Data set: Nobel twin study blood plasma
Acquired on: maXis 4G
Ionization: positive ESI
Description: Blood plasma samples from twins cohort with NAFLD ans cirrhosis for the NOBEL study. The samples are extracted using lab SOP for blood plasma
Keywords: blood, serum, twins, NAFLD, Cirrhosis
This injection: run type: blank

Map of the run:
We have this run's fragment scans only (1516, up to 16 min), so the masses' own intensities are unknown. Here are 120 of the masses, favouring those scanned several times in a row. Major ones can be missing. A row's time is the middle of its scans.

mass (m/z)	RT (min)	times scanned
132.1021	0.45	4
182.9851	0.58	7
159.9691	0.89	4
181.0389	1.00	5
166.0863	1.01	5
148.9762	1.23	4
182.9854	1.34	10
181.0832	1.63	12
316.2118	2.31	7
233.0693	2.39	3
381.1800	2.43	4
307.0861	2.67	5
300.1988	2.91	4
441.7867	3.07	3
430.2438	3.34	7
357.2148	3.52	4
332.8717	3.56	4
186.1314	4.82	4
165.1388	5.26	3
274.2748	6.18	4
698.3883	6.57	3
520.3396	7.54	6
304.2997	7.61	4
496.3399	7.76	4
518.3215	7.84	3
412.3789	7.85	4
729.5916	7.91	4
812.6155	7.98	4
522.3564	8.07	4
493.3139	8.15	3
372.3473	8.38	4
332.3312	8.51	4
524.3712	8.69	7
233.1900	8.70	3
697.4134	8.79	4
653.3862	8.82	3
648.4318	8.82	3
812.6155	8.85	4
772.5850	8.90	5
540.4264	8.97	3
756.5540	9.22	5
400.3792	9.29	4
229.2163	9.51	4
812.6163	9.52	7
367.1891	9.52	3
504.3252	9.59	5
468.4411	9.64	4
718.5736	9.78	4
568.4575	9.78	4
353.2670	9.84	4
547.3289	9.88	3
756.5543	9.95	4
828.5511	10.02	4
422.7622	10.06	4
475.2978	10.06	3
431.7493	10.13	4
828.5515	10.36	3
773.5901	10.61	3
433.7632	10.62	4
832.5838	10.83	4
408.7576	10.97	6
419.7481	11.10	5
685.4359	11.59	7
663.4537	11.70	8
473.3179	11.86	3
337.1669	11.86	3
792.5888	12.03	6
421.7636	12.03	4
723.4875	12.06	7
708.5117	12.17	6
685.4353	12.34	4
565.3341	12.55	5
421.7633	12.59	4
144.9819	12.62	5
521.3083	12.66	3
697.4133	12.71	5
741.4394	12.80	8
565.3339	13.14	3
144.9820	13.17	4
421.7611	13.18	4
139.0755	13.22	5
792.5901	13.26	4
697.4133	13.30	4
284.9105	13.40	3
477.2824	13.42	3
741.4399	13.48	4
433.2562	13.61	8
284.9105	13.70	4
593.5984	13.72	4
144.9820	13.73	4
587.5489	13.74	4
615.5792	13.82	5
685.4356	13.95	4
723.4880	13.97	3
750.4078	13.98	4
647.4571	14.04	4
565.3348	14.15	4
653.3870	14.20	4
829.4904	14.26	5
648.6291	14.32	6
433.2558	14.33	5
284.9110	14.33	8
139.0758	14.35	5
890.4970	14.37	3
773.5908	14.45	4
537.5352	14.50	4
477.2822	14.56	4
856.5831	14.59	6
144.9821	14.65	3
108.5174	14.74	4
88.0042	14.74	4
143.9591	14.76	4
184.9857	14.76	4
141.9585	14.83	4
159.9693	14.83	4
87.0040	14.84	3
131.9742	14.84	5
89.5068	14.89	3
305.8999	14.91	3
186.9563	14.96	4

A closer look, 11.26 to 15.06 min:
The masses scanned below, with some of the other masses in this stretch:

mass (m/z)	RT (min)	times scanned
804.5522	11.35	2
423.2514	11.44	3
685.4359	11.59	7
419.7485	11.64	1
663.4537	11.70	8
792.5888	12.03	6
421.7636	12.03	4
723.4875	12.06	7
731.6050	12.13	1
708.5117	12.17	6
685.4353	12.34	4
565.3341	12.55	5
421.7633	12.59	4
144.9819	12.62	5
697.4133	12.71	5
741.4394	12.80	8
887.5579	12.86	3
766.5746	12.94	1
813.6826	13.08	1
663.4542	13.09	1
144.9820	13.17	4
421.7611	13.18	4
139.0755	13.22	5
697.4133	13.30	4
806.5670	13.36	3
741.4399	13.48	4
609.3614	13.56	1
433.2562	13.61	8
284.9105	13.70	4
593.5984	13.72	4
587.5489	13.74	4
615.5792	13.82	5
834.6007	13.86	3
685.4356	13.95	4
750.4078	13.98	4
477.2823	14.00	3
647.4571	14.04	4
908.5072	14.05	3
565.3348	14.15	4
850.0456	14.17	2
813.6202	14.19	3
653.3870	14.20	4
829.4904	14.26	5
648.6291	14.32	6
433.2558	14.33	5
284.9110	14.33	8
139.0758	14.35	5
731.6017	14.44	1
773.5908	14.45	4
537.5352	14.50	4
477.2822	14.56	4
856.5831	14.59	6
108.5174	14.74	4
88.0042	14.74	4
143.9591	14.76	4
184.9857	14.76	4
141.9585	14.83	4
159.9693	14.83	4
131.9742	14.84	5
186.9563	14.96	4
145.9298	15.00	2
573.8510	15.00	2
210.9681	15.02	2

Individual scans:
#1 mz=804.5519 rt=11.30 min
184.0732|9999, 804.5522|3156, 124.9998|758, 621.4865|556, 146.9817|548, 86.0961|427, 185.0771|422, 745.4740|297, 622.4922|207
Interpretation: Lipid PC 38:7 (C46H78NO8P, [M+H]+); chains and positions are not fixed. Estimated probability 0.94.
Peak formulas, by exact mass:
  86.0961: C5H12N+
  124.9998: C2H6O4P+
  184.0732: C5H15NO4P+
  804.5522: C46H79NO8P+ precursor

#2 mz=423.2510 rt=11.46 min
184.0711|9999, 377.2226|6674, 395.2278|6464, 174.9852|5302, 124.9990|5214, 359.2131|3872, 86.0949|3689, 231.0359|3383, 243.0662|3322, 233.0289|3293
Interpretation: No confident match or formula.

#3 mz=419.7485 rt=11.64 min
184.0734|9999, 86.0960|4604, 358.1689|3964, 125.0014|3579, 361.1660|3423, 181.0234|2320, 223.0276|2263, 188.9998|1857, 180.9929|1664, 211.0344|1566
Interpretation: Unassigned.

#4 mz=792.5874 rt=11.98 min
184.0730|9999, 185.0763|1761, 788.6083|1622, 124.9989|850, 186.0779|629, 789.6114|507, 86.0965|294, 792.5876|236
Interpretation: ether phosphatidylcholine; PC O-38:6; C46H82NO7P; [M+H]+.
Peak formulas, by exact mass:
  124.9989: C2H6O4P+
  184.0730: C5H15NO4P+
  792.5876: C46H83NO7P+ precursor

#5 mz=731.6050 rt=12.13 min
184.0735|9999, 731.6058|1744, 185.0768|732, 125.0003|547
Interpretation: Fragments are those of a sphingomyelin. Mass fits SM 36:1;O2, C41H83N2O6P, as [M+H]+.
Peak formulas, by exact mass:
  125.0003: C2H6O4P+
  184.0735: C5H15NO4P+
  731.6058: C41H84N2O6P+ precursor

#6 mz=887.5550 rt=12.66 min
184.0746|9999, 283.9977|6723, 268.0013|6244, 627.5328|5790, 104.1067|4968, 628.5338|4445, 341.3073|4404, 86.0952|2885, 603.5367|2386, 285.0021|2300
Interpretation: Unknown.

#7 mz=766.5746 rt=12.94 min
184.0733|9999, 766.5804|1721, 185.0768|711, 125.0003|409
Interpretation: Lipid: PC O-36:5 (C44H80NO7P, [M+H]+).
Peak formulas, by exact mass:
  125.0003: C2H6O4P+
  184.0733: C5H15NO4P+
  766.5804: C44H81NO7P+ precursor

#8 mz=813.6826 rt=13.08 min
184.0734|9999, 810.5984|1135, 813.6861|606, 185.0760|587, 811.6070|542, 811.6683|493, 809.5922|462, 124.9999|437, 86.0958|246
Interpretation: SM 42:2;O2, C47H93N2O6P, [M+H]+; sphingomyelin by its class-specific fragments. Sum composition; the individual chains are not resolved.
Peak formulas, by exact mass:
  124.9999: C2H6O4P+
  184.0734: C5H15NO4P+
  813.6861: C47H94N2O6P+ precursor

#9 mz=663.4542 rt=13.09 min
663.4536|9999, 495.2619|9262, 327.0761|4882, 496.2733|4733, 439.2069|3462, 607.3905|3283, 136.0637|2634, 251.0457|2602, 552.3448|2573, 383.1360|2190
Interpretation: Ion C42H64O4P+, likely [M+H]+ of C42H63O4P; structure open.

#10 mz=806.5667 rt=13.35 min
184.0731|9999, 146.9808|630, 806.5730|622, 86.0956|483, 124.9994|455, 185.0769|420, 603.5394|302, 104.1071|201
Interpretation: Lipid PC 38:6 (C46H80NO8P, [M+H]+); chains and positions are not fixed. Estimated probability 0.95.
Peak formulas, by exact mass:
  86.0956: C5H12N+
  124.9994: C2H6O4P+
  184.0731: C5H15NO4P+
  806.5730: C46H81NO8P+ precursor

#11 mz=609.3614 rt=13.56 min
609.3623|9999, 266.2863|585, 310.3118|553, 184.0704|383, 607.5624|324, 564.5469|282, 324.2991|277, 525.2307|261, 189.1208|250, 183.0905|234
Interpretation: Unassigned.

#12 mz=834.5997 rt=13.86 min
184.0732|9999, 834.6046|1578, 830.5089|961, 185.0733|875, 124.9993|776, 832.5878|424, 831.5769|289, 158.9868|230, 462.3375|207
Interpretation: phosphatidylcholine; PC 40:6; C48H84NO8P; [M+H]+. Only the total of carbons and double bonds is known.
Peak formulas, by exact mass:
  124.9993: C2H6O4P+
  184.0732: C5H15NO4P+
  834.6046: C48H85NO8P+ precursor

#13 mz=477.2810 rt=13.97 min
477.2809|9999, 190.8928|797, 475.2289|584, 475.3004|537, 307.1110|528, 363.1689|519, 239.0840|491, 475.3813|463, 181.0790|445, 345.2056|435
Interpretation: Unassigned.

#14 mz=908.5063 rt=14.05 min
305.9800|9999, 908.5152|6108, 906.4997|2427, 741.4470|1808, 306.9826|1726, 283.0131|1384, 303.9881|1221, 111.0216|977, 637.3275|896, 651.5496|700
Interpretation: Unassigned.

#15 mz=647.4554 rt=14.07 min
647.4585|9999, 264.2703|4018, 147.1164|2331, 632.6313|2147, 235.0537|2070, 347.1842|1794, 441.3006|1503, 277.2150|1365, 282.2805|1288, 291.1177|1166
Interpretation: No confident match or formula.

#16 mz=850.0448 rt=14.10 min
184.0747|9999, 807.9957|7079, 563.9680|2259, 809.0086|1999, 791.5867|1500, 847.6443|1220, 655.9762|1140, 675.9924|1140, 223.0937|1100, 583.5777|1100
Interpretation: Mass differences fit C3H6 to 807.9957.

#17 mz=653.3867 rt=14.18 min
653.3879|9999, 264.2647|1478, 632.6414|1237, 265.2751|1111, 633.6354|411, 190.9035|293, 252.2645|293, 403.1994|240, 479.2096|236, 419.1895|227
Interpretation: Unassigned.

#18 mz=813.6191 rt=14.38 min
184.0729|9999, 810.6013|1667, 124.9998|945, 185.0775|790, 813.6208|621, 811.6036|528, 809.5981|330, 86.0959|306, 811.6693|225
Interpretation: Probably PC 38:3, C46H86NO8P, as [M+H]+. What was isolated is the M+1 isotope of that ion. Estimated probability 0.83.

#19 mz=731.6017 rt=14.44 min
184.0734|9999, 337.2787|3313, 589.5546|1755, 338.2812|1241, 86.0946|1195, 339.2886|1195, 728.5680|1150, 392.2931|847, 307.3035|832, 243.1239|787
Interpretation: The ion is C41H84N2O6P+. A better scan would help confirm this. Estimated probability 0.94.
Peak formulas, by exact mass:
  184.0734: C5H15NO4P+
  339.2886: C21H39O3+

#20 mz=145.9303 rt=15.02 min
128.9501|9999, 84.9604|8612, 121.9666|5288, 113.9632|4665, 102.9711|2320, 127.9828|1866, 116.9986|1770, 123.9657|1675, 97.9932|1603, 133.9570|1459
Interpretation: Likely inorganic or metal-containing ion. Estimated probability 0.65.

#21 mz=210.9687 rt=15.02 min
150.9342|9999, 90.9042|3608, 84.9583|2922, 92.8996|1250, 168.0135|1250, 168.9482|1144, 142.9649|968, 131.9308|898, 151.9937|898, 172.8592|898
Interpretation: Likely inorganic or metal-containing ion. Estimated probability 0.65.

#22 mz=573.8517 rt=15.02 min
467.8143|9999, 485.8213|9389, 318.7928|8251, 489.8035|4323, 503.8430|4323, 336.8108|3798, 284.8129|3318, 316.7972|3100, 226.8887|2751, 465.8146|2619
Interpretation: Likely inorganic or metal-containing ion. Estimated probability 0.65.

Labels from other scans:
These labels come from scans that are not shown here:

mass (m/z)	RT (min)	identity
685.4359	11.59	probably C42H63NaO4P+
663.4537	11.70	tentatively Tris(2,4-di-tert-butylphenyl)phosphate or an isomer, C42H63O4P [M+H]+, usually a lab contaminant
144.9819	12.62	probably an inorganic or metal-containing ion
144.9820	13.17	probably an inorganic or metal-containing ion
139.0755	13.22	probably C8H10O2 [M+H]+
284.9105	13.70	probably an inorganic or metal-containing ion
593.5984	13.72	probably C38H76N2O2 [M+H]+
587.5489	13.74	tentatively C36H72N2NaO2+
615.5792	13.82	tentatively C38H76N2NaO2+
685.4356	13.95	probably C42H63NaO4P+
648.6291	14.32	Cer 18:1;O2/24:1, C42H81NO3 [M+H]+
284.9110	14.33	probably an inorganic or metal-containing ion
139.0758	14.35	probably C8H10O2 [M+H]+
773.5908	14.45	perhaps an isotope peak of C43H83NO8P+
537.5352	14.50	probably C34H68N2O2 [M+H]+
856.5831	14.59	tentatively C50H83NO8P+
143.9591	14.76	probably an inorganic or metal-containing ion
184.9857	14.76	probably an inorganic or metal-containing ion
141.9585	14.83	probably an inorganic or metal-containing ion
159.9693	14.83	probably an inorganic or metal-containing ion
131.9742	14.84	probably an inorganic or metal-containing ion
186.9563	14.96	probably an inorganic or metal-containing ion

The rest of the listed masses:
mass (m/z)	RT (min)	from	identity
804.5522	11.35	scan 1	PC 38:7, C46H78NO8P [M+H]+
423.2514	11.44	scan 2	unknown
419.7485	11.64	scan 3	unknown
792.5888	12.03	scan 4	PC O-38:6, C46H82NO7P [M+H]+
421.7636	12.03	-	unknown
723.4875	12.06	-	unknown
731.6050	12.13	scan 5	SM 36:1;O2, C41H83N2O6P [M+H]+
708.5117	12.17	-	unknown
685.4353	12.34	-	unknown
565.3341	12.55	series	probably an ethoxylated polymer, one of a series with steps of C2H4O
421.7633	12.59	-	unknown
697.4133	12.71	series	probably an ethoxylated polymer, one of a series with steps of C2H4O
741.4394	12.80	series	probably an ethoxylated polymer, one of a series with steps of C2H4O
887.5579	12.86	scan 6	unknown
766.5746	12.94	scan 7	PC O-36:5, C44H80NO7P [M+H]+
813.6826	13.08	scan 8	SM 42:2;O2, C47H93N2O6P [M+H]+
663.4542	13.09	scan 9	probably C42H63O4P [M+H]+
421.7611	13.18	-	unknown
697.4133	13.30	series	probably an ethoxylated polymer, one of a series with steps of C2H4O
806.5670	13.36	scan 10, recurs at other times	PC 38:6, C46H80NO8P [M+H]+ (perhaps background, or a peak's tail)
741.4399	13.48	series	probably an ethoxylated polymer, one of a series with steps of C2H4O
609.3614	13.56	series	probably an ethoxylated polymer, one of a series with steps of C2H4O
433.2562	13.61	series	probably an ethoxylated polymer, one of a series with steps of C2H4O
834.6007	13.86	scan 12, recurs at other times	PC 40:6, C48H84NO8P [M+H]+ (perhaps background, or a peak's tail)
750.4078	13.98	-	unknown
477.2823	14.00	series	probably an ethoxylated polymer, one of a series with steps of C2H4O
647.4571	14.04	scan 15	unknown
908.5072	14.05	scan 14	unknown
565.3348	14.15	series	probably an ethoxylated polymer, one of a series with steps of C2H4O
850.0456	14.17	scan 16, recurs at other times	unknown (perhaps background, or a peak's tail)
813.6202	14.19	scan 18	perhaps an isotope peak of C46H87NO8P+
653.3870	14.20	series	probably an ethoxylated polymer, one of a series with steps of C2H4O
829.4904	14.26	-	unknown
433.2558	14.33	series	probably an ethoxylated polymer, one of a series with steps of C2H4O
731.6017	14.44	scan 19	probably C41H84N2O6P+
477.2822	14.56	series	probably an ethoxylated polymer, one of a series with steps of C2H4O
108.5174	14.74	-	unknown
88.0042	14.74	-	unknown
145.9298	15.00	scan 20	probably an inorganic or metal-containing ion
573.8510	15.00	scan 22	probably an inorganic or metal-containing ion
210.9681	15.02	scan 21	probably an inorganic or metal-containing ion